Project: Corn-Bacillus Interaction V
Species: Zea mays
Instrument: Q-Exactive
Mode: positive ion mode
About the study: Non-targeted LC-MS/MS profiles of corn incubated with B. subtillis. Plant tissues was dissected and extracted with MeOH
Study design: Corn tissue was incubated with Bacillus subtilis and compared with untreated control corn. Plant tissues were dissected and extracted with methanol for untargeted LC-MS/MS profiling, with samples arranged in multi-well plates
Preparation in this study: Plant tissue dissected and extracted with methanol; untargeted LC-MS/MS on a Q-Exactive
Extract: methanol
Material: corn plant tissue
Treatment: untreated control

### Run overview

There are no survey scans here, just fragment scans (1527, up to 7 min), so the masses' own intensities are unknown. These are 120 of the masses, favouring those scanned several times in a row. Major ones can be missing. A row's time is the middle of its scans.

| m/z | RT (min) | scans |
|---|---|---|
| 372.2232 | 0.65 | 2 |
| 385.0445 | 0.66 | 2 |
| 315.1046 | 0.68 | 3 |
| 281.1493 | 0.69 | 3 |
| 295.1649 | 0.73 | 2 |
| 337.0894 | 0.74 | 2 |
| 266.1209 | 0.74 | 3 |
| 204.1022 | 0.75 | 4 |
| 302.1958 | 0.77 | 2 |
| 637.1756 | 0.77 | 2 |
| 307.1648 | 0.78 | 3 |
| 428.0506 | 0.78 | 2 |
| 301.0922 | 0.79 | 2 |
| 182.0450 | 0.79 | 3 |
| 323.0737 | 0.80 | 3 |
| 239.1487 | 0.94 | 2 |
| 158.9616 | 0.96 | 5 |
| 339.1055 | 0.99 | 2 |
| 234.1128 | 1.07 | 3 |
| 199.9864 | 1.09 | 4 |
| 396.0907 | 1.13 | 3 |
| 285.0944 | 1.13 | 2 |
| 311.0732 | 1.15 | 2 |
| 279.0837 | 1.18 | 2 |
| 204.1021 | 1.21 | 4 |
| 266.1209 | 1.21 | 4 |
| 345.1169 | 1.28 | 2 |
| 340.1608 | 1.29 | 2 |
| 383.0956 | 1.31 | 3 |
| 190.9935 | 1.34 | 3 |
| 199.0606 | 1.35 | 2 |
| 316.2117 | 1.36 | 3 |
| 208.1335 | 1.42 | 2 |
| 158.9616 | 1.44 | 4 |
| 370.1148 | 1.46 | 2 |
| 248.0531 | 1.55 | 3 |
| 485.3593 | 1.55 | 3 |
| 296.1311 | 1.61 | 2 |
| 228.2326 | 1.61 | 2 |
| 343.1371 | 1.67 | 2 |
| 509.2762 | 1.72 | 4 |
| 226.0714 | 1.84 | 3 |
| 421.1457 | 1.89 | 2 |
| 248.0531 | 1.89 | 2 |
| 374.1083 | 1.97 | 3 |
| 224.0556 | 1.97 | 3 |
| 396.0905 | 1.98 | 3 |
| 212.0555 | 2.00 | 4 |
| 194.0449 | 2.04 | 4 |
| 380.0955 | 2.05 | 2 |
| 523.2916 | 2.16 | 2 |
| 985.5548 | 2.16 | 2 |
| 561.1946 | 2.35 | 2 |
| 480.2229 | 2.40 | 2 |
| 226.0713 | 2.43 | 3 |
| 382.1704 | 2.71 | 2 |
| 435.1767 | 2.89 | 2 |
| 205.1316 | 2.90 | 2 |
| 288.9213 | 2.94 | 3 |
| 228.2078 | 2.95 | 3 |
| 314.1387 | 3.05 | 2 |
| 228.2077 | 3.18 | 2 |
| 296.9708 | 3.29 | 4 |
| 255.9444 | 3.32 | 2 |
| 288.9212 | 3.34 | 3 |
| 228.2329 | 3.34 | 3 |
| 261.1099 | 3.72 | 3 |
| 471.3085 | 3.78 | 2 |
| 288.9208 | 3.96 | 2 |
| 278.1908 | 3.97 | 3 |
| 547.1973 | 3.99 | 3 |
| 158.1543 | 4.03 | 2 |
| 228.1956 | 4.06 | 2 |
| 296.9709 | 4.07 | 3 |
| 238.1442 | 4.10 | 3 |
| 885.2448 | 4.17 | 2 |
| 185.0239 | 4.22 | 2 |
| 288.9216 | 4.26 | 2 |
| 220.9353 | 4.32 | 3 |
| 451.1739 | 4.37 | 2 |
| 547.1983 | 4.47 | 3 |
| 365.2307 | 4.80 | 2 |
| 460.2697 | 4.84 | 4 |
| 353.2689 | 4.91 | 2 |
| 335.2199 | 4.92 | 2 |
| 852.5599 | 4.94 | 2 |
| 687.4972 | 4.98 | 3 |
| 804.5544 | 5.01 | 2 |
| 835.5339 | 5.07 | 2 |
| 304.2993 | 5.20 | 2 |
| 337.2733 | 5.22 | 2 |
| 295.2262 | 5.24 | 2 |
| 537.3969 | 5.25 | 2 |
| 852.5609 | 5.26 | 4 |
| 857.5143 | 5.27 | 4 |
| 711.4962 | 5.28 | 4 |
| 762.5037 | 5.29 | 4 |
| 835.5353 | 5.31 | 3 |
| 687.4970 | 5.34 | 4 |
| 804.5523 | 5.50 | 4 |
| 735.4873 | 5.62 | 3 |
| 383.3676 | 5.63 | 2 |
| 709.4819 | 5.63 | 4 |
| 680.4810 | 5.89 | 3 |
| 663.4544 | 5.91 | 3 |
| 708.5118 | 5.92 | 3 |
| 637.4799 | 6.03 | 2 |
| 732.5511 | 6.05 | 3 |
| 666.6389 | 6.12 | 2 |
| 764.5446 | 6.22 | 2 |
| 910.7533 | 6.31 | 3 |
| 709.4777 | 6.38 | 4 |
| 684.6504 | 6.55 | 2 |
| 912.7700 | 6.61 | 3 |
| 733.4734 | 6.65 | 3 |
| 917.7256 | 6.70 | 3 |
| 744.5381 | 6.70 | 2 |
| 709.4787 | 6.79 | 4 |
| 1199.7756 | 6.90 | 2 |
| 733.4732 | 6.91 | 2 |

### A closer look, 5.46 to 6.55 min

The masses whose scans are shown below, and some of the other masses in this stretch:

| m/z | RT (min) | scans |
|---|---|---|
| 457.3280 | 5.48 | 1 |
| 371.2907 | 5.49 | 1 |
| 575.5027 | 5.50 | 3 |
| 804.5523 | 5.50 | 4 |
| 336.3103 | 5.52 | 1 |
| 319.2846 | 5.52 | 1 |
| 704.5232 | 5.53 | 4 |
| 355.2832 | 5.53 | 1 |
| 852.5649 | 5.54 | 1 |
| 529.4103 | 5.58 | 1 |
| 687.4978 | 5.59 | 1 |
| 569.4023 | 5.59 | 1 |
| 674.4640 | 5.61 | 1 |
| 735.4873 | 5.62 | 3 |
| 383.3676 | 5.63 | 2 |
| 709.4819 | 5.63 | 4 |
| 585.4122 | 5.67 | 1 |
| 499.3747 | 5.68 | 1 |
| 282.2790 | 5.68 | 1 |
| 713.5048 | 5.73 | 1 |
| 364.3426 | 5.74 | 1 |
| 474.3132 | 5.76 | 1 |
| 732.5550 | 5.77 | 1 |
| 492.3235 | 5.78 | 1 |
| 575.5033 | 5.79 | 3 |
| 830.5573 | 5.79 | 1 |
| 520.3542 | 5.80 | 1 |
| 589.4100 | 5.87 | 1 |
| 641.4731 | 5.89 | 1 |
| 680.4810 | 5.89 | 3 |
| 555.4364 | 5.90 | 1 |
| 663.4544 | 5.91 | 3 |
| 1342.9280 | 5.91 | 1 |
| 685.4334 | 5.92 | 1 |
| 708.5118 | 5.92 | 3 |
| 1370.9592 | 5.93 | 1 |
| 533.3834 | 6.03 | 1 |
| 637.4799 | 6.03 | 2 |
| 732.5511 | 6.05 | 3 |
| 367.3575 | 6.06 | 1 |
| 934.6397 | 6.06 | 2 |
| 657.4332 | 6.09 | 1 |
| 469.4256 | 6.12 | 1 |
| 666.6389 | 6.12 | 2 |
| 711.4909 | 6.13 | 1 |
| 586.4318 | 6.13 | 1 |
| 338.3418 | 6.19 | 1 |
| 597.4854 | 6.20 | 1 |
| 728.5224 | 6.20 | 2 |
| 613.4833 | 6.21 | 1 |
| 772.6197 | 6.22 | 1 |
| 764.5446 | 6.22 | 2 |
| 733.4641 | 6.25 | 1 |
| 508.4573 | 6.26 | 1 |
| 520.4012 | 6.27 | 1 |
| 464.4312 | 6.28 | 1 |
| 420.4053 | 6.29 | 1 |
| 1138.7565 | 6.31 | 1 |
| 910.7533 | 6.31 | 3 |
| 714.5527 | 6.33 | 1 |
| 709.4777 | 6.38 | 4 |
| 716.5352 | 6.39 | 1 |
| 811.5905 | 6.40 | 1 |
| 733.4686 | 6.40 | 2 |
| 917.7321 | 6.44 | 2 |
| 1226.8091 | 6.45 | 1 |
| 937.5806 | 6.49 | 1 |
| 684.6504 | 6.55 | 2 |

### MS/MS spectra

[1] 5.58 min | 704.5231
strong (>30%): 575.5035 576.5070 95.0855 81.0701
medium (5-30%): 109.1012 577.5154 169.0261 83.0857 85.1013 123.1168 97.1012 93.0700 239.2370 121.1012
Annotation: Ion C38H75NO8P+, likely [M+NH4]+ of C38H71O8P; structure open. Likely class: Glycerophospholipids.
Peak assignments: 81.0701 C6H9+; 83.0857 C6H11+; 85.1013 C6H13+; 93.0700 C7H9+; 95.0855 C7H11+; 97.1012 C7H13+; 109.1012 C8H13+; 121.1012 C9H13+; 123.1168 C9H15+; 169.0261 C4H10O5P+; 239.2370 C16H31O+; 575.5035 C37H67O4+

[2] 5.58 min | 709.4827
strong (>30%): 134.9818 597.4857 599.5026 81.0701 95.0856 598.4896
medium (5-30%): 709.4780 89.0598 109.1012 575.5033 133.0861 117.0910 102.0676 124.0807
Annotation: Tentative composition C40H70O8P+. A better scan would help confirm this.
Peak assignments: 81.0701 C6H9+; 95.0856 C7H11+; 109.1012 C8H13+; 117.0910 C6H13O2+; 575.5033 C37H67O4+; 599.5026 C39H67O4+; 709.4780 C40H70O8P+ (precursor)

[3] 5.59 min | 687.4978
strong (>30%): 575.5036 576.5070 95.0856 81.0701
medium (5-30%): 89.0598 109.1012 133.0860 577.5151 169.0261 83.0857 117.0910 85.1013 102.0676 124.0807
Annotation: Ion C38H72O8P+, likely [M+H]+ of C38H71O8P; structure open. Likely class: Glycerophospholipids.
Ranked candidates for C38H71O8P [M+H]+: CCCCCC=CCC=CCCCCCCCC(=O)OC(COC(=O)CCCCCCCCCCCCCCC)COP(=O)(O)OC 0.21; CCCCCCCC=CCCCCCCCC(=O)OCC(COP(=O)(O)OC)OC(=O)CCCCCCCC=CCCCCCCC 0.05; none of these 0.74
Peak assignments: 81.0701 C6H9+; 83.0857 C6H11+; 85.1013 C6H13+; 95.0856 C7H11+; 109.1012 C8H13+; 117.0910 C6H13O2+; 169.0261 C4H10O5P+; 575.5036 C37H67O4+

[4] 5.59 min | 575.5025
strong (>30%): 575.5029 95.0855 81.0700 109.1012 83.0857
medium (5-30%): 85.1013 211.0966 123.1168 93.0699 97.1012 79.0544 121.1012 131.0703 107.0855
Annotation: Ion C37H67O4+, likely [M+H-H2O]+ of C37H68O5; structure open. Likely class: Glycerolipids.
Peak assignments: 79.0544 C6H7+; 81.0700 C6H9+; 83.0857 C6H11+; 85.1013 C6H13+; 93.0699 C7H9+; 95.0855 C7H11+; 97.1012 C7H13+; 107.0855 C8H11+; 109.1012 C8H13+; 121.1012 C9H13+; 123.1168 C9H15+; 131.0703 C6H11O3+; 211.0966 C11H15O4+; 575.5029 C37H67O4+ (precursor)

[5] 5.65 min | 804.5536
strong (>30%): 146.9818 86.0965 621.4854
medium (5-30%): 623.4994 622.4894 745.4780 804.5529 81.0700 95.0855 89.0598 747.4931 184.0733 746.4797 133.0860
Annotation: Tentatively the lipid PC 36:4 (C44H80NO8P, [M+Na]+).
Peak assignments: 81.0700 C6H9+; 86.0965 C5H12N+; 95.0855 C7H11+; 146.9818 C2H5NaO4P+; 745.4780 C41H71NaO8P+ (C3H9N lost); 747.4931 C41H73NaO8P+ (C3H7N lost); 804.5529 C44H80NNaO8P+ (precursor)

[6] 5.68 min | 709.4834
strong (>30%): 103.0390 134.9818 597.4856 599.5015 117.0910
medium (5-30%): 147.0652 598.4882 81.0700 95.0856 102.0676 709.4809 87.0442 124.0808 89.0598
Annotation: Comes out with scan 3, and together they fit one molecule, C38H71O8P, as [M+H]+ there and [M+Na]+ here. Going by this scan only: Tentative composition C40H70O8P+. A better scan would help confirm this.
Ranked candidates for C40H69O8P [M+H]+: CCC=CCC=CCC=CCCCCCCCC(=O)OC(COC(=O)CCCCCCCC=CCC=CCCCCC)COP(=O)(O)OC 0.11; none of these 0.89
Peak assignments: 81.0700 C6H9+; 87.0442 C4H7O2+; 95.0856 C7H11+; 103.0390 C4H7O3+; 117.0910 C6H13O2+; 147.0652 C6H11O4+; 599.5015 C39H67O4+; 709.4809 C40H70O8P+ (precursor)

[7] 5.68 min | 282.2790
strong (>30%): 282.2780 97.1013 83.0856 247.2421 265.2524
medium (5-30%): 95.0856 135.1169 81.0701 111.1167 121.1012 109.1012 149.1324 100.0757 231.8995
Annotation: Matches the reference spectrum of FA 18:1 amide: C18H35NO, ion [M+H]+. Double-bond position and branching are not determined. Belongs to fatty acid amide.
Peak assignments: 81.0701 C6H9+; 83.0856 C6H11+; 95.0856 C7H11+; 97.1013 C7H13+; 100.0757 C5H10NO+; 109.1012 C8H13+; 111.1167 C8H15+; 121.1012 C9H13+; 135.1169 C10H15+; 149.1324 C11H17+; 247.2421 C18H31+ (H2O + NH3 lost); 265.2524 C18H33O+ (NH3 lost); 282.2780 C18H36NO+ (precursor)

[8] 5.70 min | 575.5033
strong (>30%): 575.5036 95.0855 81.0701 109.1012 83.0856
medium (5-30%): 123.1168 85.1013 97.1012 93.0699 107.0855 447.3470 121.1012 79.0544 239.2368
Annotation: Tentative composition C37H67O4+. This spectrum alone may not be enough to confirm it.
Peak assignments: 79.0544 C6H7+; 81.0701 C6H9+; 83.0856 C6H11+; 85.1013 C6H13+; 93.0699 C7H9+; 95.0855 C7H11+; 97.1012 C7H13+; 107.0855 C8H11+; 109.1012 C8H13+; 121.1012 C9H13+; 123.1168 C9H15+; 239.2368 C16H31O+; 447.3470 C28H47O4+; 575.5036 C37H67O4+ (precursor)

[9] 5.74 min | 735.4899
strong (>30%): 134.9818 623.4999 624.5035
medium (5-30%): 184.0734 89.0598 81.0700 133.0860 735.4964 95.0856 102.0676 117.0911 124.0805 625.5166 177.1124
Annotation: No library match. No confident formula. Small ions: 133.0860 C6H13O3+, 117.0911 C6H13O2+, 95.0856 C7H11+, 89.0598 C4H9O2+, 81.0700 C6H9+.

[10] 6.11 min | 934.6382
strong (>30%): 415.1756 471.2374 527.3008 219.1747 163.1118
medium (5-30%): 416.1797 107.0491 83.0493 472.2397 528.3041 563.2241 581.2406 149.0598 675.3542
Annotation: Likely CC(C)(C)c1cc(CCC(=O)OCC(CO)(COC(=O)CCc2cc(C(C)(C)C)c(O)c(C(C)(C)C)c2)COC(=O)CCc2cc(C(C)(C)C)c(O)c(C(C)(C)C)c2)cc(C(C)(C)C)c1O (C56H84O10, [M+NH4]+).
Ranked candidates for C56H84O10 [M+NH4]+: CC(C)(C)c1cc(CCC(=O)OCC(CO)(COC(=O)CCc2cc(C(C)(C)C)c(O)c(C(C)(C)C)c2)COC(=O)CCc2cc(C(C)(C)C)c(O)c(C(C)(C)C)c2)cc(C(C)(C)C)c1O 0.73; none of these 0.27
Peak assignments: 83.0493 C5H7O+; 107.0491 C7H7O+ hydroxybenzyl; 149.0598 C9H9O2+; 163.1118 C11H15O+; 219.1747 C15H23O+ (*Cc1cc(C(C)(C)C)c(O)c(C(C)(C)C)c1); 415.1756 C23H27O7+; 471.2374 C27H35O7+; 527.3008 C31H43O7+; 581.2406 C32H37O10+

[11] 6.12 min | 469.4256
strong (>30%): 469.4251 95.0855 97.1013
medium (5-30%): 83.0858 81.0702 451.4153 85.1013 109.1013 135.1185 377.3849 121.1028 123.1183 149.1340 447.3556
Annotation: Tentatively the lipid MG 26:1 (C29H56O4, [M+H]+).
Peak assignments: 81.0702 C6H9+; 83.0858 C6H11+; 85.1013 C6H13+; 95.0855 C7H11+; 97.1013 C7H13+; 109.1013 C8H13+; 451.4153 C29H55O3+ (H2O lost); 469.4251 C29H57O4+ (precursor)

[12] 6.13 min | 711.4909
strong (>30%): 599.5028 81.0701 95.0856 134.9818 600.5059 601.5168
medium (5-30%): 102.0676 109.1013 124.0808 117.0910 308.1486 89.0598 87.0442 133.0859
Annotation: Ion C38H73NaO8P+, likely [M+Na]+ of C38H73O8P; structure open.
Ranked candidates for C38H73O8P [M+Na]+: CCCCCCCCC=CCCCCCCCC(=O)OC(COC(=O)CCCCCCCCCCCCCCC)COP(=O)(O)OC 0.20; CCCCCCCCCC=CCCCCCCCC(=O)OC(COC(=O)CCCCCCCCCCCCCC)COP(=O)(O)OC 0.07; none of these 0.73
Peak assignments: 81.0701 C6H9+; 87.0442 C4H7O2+; 95.0856 C7H11+; 109.1013 C8H13+; 117.0910 C6H13O2+; 134.9818 CH5NaO4P+; 599.5028 C37H68NaO4+; 601.5168 C37H70NaO4+

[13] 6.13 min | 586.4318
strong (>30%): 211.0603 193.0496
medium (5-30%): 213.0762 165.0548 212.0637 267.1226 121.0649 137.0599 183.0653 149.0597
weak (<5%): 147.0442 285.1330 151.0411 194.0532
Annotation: Tentative composition C32H60NO8+.
Peak assignments: 121.0649 C8H9O+; 137.0599 C8H9O2+; 147.0442 C9H7O2+; 149.0597 C9H9O2+; 165.0548 C9H9O3+; 183.0653 C9H11O4+; 193.0496 C10H9O4+; 211.0603 C10H11O5+; 213.0762 C10H13O5+; 267.1226 C14H19O5+; 285.1330 C14H21O6+

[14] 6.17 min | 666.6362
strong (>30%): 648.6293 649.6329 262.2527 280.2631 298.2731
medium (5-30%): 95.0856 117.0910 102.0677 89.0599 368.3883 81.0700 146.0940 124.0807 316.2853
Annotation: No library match. No confident formula. Small ions: 117.0910 C6H13O2+, 95.0856 C7H11+, 89.0599 C4H9O2+, 81.0700 C6H9+.

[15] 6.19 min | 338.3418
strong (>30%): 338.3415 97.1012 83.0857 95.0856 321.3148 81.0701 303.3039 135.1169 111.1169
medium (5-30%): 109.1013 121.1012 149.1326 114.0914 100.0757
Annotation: Ion C22H44NO+, likely [M+H]+ of C22H43NO; structure open.
Peak assignments: 81.0701 C6H9+; 83.0857 C6H11+; 95.0856 C7H11+; 97.1012 C7H13+; 100.0757 C5H10NO+; 109.1013 C8H13+; 111.1169 C8H15+; 114.0914 C6H12NO+; 121.1012 C9H13+; 135.1169 C10H15+; 149.1326 C11H17+; 303.3039 C22H39+ (H2O + NH3 lost); 321.3148 C22H41O+ (NH3 lost); 338.3415 C22H44NO+ (precursor)

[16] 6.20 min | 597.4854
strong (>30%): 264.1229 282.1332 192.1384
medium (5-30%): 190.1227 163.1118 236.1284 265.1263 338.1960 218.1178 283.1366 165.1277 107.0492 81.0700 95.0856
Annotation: Tentative composition C39H65O4+. A better scan would help confirm this. Some main peaks are unassigned, so the spectrum may be mixed.

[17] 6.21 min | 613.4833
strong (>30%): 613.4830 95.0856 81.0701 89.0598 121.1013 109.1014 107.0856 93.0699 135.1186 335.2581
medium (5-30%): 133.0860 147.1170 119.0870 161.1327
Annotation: The ion is C39H65O5+. Likely class: Glycerolipids.
Peak assignments: 81.0701 C6H9+; 93.0699 C7H9+; 95.0856 C7H11+; 107.0856 C8H11+; 109.1014 C8H13+; 121.1013 C9H13+; 147.1170 C11H15+; 161.1327 C12H17+; 335.2581 C21H35O3+; 613.4830 C39H65O5+ (precursor)

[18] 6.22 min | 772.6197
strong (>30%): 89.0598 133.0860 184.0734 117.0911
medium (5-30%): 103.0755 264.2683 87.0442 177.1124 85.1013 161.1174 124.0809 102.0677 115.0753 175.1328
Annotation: ether phosphatidylcholine; PC O-36:2; C44H86NO7P; [M+H]+.
Peak assignments: 85.1013 C6H13+; 87.0442 C4H7O2+; 103.0755 C5H11O2+; 115.0753 C6H11O2+; 117.0911 C6H13O2+; 161.1174 C8H17O3+; 175.1328 C9H19O3+; 184.0734 C5H15NO4P+; 264.2683 C18H34N+

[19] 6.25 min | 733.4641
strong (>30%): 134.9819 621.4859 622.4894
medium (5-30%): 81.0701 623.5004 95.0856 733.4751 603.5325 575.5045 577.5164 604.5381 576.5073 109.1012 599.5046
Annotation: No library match. No confident formula. Small ions: 109.1012 C8H13+, 95.0856 C7H11+, 81.0701 C6H9+.

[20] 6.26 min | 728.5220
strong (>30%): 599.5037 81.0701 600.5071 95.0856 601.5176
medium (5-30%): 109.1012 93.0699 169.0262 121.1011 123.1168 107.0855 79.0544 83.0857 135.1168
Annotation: Tentative composition C40H75NO8P+.
Peak assignments: 79.0544 C6H7+; 81.0701 C6H9+; 83.0857 C6H11+; 93.0699 C7H9+; 95.0856 C7H11+; 107.0855 C8H11+; 109.1012 C8H13+; 121.1011 C9H13+; 123.1168 C9H15+; 135.1168 C10H15+; 169.0262 C4H10O5P+; 599.5037 C39H67O4+; 601.5176 C39H69O4+

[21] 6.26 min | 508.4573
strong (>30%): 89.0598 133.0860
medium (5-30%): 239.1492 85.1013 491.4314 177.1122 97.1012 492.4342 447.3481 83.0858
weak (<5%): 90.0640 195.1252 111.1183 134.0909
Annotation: Tentatively 2-[2-[2-[2-(2-octadecoxyethoxy)ethoxy]ethoxy]ethoxy]ethanol, CCCCCCCCCCCCCCCCCCOCCOCCOCCOCCOCCO or a related isomer (C28H58O6, [M+NH4]+). Likely class: Organooxygen compounds.
Peak assignments: 83.0858 C6H11+; 85.1013 C6H13+; 97.1012 C7H13+; 239.1492 C10H23O6+; 491.4314 C28H59O6+ (NH3 lost)

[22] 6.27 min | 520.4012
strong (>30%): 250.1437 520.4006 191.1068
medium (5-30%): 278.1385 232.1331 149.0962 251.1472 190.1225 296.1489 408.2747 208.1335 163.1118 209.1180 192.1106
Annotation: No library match. Ranked ion formulas (unconfirmed): C31H54NO5+, score 0.52. If C31H54NO5+: fragment formulas: 408.2747 C23H38NO5+, 296.1489 C15H22NO5+, 278.1385 C15H20NO4+, 250.1437 C14H20NO3+, 232.1331 C14H18NO2+, 209.1180 C12H17O3+, 208.1335 C12H18NO2+, 191.1068 C12H15O2+, 190.1225 C12H16NO+, 163.1118 C11H15O+, 149.0962 C10H13O+.

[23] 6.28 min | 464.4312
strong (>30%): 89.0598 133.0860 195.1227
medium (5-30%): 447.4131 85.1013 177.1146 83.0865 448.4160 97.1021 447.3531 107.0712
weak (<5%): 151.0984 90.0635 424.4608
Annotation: Tentatively 2-[2-[2-(2-octadecoxyethoxy)ethoxy]ethoxy]ethanol, CCCCCCCCCCCCCCCCCCOCCOCCOCCOCCO or a related isomer (C26H54O5, [M+NH4]+). Likely class: Organooxygen compounds.
Peak assignments: 83.0865 C6H11+; 85.1013 C6H13+; 97.1021 C7H13+; 107.0712 C4H11O3+; 195.1227 C8H19O5+

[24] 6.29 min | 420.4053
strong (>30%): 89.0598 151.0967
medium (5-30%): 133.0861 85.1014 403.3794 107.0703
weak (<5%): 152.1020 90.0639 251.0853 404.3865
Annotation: Ion C24H54NO4+, likely [M+NH4]+ of C24H50O4; structure open. Likely class: Organooxygen compounds.
Ranked candidates for C24H50O4 [M+NH4]+: 2-[2-(2-octadecoxyethoxy)ethoxy]ethanol, CCCCCCCCCCCCCCCCCCOCCOCCOCCO 0.46; CC(C)CCCCCCCCCCCCCCCOCCOCCOCCO (in silico) 0.06; none of these 0.48
Peak assignments: 85.1014 C6H13+; 107.0703 C4H11O3+; 151.0967 C6H15O4+; 403.3794 C24H51O4+ (NH3 lost)

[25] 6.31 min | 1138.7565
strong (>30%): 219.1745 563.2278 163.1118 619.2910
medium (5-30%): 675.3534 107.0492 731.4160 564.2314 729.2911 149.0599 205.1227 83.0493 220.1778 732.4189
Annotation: Tentative composition C69H104NO12+.
Ranked candidates for C69H100O12 [M+NH4]+: CC(C)(C)c1cc(CCC(=O)OC(OC(=O)CCc2cc(C(C)(C)C)c(O)c(C(C)(C)C)c2)(OC(=O)CCc2cc(C(C)(C)C)c(O)c(C(C)(C)C)c2)OC(=O)CCc2cc(C(C)(C)C)c(O)c(C(C)(C)C)c2)cc(C(C)(C)C)c1O 0.11; CC(C)(C)c1cc(CCC(=O)OCC(COC(=O)CCc2cc(C(C)(C)C)c(O)c(C(C)(C)C)c2)(COC(=O)CCc2cc(C(C)(C)C)c(O)c(C(C)(C)C)c2)COC(=O)CCc2cc(C(C)(C)C)c(O)c(C(C)(C)C)c2)ccc1O 0.09; none of these 0.80
Peak assignments: 83.0493 C5H7O+; 107.0492 C7H7O+; 149.0599 C9H9O2+; 163.1118 C11H15O+; 205.1227 C13H17O2+; 219.1745 C15H23O+; 675.3534 C40H51O9+; 729.2911 C41H45O12+; 731.4160 C44H59O9+

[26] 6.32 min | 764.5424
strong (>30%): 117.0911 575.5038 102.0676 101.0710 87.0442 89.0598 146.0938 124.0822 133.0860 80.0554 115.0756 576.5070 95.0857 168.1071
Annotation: Tentative composition C40H79NO10P+.
Peak assignments: 87.0442 C4H7O2+; 95.0857 C7H11+; 115.0756 C6H11O2+; 117.0911 C6H13O2+; 575.5038 C37H67O4+

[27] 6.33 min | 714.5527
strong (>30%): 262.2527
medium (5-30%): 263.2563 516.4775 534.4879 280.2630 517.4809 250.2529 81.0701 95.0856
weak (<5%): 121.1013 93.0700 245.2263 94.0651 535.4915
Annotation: Tentatively the lipid HexCer 34:2;O3 (C40H75NO9, [M+H]+).
Peak assignments: 81.0701 C6H9+; 93.0700 C7H9+; 94.0651 C6H8N+; 95.0856 C7H11+; 121.1013 C9H13+; 245.2263 C18H29+; 250.2529 C17H32N+; 262.2527 C18H32N+; 280.2630 C18H34NO+; 516.4775 C34H62NO2+; 534.4879 C34H64NO3+

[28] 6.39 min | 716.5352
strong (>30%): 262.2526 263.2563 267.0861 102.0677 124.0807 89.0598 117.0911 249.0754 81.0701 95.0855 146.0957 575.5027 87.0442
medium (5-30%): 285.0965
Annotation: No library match. No confident formula. Small ions: 117.0911 C6H13O2+, 95.0855 C7H11+, 89.0598 C4H9O2+, 87.0442 C4H7O2+, 81.0701 C6H9+.

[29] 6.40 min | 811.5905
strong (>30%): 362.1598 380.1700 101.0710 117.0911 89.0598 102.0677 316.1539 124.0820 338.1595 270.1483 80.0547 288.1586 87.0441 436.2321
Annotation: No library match. No confident formula. Small ions: 117.0911 C6H13O2+, 101.0710 C4H9N2O+, 89.0598 C4H9O2+, 87.0441 C4H7O2+.

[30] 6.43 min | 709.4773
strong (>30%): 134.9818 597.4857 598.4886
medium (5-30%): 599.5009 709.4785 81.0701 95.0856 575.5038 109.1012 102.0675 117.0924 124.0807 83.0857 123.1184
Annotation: Ion C38H71NaO8P+, likely [M+Na]+ of C38H71O8P; structure open. Likely class: Glycerophospholipids.
Ranked candidates for C38H71O8P [M+Na]+: CCCCCC=CCC=CCCCCCCCC(=O)OC(COC(=O)CCCCCCCCCCCCCCC)COP(=O)(O)OC 0.21; CCCC=CCC=CCCCCCCCC(=O)OC(COC(=O)CCCCCCCCCCCCCCCCC)COP(=O)(O)OC 0.04; CCCCCC=CCC=CCCCCCCCCCC(=O)OC(COC(=O)CCCCCCCCCCCCC)COP(=O)(O)OC 0.03; CCCCCCC=CCC=CCCCCCCCC(=O)OC(COC(=O)CCCCCCCCCCCCCC)COP(=O)(O)OC 0.03; none of these 0.69
Peak assignments: 81.0701 C6H9+; 83.0857 C6H11+; 95.0856 C7H11+; 109.1012 C8H13+; 134.9818 CH5NaO4P+; 575.5038 C37H67O4+; 599.5009 C37H68NaO4+; 709.4785 C38H71NaO8P+ (precursor)

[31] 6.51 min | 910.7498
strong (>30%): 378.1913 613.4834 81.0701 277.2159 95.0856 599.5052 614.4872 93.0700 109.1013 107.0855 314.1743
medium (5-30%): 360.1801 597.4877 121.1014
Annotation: The ion is C57H100NO7+. Likely class: Glycerolipids.
Peak assignments: 81.0701 C6H9+; 93.0700 C7H9+; 95.0856 C7H11+; 107.0855 C8H11+; 109.1013 C8H13+; 121.1014 C9H13+; 277.2159 C18H29O2+; 314.1743 C19H24NO3+; 360.1801 C20H26NO5+; 378.1913 C20H28NO6+; 597.4877 C39H65O4+; 599.5052 C39H67O4+; 613.4834 C39H65O5+

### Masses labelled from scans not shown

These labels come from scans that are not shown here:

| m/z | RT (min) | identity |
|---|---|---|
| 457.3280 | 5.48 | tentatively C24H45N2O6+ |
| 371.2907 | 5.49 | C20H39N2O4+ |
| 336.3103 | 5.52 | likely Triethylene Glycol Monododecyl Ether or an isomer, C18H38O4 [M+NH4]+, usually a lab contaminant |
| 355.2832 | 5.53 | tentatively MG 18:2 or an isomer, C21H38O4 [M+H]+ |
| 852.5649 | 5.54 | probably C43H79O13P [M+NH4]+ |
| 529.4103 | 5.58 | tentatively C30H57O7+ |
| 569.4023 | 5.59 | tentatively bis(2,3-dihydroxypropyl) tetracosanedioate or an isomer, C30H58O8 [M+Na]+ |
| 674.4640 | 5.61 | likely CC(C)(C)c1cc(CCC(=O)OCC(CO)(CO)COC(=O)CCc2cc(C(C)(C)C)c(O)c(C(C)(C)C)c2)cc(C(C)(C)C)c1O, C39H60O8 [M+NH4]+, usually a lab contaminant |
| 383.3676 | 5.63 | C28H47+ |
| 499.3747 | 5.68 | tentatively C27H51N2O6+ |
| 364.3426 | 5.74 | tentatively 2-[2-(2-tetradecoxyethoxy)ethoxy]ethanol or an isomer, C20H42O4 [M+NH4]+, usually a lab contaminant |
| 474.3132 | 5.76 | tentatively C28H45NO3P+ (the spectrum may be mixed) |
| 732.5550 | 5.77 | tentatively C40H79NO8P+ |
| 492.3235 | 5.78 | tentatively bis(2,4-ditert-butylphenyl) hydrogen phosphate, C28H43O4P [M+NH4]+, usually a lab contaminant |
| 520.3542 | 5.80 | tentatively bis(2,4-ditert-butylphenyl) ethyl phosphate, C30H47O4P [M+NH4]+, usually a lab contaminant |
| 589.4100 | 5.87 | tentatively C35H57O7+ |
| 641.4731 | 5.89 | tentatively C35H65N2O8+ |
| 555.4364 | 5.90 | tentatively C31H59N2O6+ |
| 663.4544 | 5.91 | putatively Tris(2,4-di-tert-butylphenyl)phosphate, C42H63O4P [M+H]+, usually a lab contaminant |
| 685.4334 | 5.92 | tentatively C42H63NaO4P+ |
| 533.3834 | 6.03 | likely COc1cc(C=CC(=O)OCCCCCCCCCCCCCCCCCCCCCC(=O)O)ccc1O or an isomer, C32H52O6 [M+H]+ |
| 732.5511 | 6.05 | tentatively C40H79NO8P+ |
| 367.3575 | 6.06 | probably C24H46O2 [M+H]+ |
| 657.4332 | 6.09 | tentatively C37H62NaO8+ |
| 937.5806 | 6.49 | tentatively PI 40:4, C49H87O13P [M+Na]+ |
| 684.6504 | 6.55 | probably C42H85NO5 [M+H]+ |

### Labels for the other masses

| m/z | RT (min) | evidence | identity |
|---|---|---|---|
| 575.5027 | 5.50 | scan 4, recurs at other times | probably C37H68O5 [M+H-H2O]+ (perhaps background, or a peak's tail) |
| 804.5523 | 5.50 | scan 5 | tentatively PC 36:4, C44H80NO8P [M+Na]+ |
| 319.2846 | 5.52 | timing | probably [M+H]+ of the molecule that gives 336.3103 (likely Triethylene Glycol Monododecyl Ether or an isomer), usually a lab contaminant |
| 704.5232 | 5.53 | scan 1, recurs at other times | probably C38H71O8P [M+NH4]+ (perhaps background, or a peak's tail) |
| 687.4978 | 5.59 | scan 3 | probably C38H71O8P [M+H]+ |
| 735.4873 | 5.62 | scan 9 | unlabelled |
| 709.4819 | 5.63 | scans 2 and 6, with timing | tentatively C40H70O8P+, though it may just be [M+Na]+ of the molecule that gives 687.4978 (C38H71O8P) |
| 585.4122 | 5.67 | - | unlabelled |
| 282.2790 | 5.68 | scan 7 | putatively FA 18:1 amide, C18H35NO [M+H]+, usually a lab contaminant |
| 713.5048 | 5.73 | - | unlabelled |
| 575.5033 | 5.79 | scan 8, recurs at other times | tentatively C37H67O4+ (perhaps background, or a peak's tail) |
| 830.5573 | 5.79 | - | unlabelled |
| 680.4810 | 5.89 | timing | probably [M+NH4]+ of the molecule that gives 663.4544 (putatively Tris(2,4-di-tert-butylphenyl)phosphate), usually a lab contaminant |
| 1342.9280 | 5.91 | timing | probably [2M+NH4]+ of the molecule that gives 663.4544 (putatively Tris(2,4-di-tert-butylphenyl)phosphate), usually a lab contaminant |
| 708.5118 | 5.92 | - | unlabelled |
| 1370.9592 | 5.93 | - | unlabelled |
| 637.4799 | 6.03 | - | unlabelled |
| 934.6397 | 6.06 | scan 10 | likely CC(C)(C)c1cc(CCC(=O)OCC(CO)(COC(=O)CCc2cc(C(C)(C)C)c(O)c(C(C)(C)C)c2)COC(=O)CCc2cc(C(C)(C)C)c(O)c(C(C)(C)C)c2)cc(C(C)(C)C)c1O, C56H84O10 [M+NH4]+, usually a lab contaminant |
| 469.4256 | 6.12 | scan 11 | tentatively MG 26:1, C29H56O4 [M+H]+ |
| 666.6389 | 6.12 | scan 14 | unlabelled |
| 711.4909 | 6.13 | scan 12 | probably C38H73O8P [M+Na]+ |
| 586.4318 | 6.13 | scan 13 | tentatively C32H60NO8+ |
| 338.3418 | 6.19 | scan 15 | probably C22H43NO [M+H]+ |
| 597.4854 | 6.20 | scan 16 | tentatively C39H65O4+ (the spectrum may be mixed) |
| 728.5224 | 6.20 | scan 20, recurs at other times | tentatively C40H75NO8P+ (perhaps background, or a peak's tail) |
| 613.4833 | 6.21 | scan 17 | C39H65O5+ |
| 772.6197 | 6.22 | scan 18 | PC O-36:2, C44H86NO7P [M+H]+ |
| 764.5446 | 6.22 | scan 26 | tentatively C40H79NO10P+ |
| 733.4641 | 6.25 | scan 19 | unlabelled |
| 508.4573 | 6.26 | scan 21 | tentatively 2-[2-[2-[2-(2-octadecoxyethoxy)ethoxy]ethoxy]ethoxy]ethanol or an isomer, C28H58O6 [M+NH4]+, usually a lab contaminant |
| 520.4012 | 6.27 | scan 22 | unlabelled |
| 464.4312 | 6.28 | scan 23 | tentatively 2-[2-[2-(2-octadecoxyethoxy)ethoxy]ethoxy]ethanol or an isomer, C26H54O5 [M+NH4]+, usually a lab contaminant |
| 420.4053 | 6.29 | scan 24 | probably C24H50O4 [M+NH4]+ |
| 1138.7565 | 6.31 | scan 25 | tentatively C69H104NO12+ |
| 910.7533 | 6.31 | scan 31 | C57H100NO7+ |
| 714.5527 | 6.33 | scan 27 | tentatively HexCer 34:2;O3, C40H75NO9 [M+H]+ |
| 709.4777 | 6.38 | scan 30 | probably C38H71O8P [M+Na]+ |
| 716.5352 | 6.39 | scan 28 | unlabelled |
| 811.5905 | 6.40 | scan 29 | unlabelled |
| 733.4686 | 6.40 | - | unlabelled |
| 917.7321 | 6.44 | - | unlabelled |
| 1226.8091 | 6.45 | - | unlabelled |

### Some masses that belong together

- At 5.52 min, 2 masses probably come from one molecule, likely Triethylene Glycol Monododecyl Ether or an isomer (C18H38O4), usually a lab contaminant: 336.3103 [M+NH4]+ and 319.2846 [M+H]+.
- At 5.91 min, 3 masses probably come from one molecule, putatively Tris(2,4-di-tert-butylphenyl)phosphate (C42H63O4P), usually a lab contaminant: 663.4544 [M+H]+, 680.4810 [M+NH4]+ and 1342.9280 [2M+NH4]+.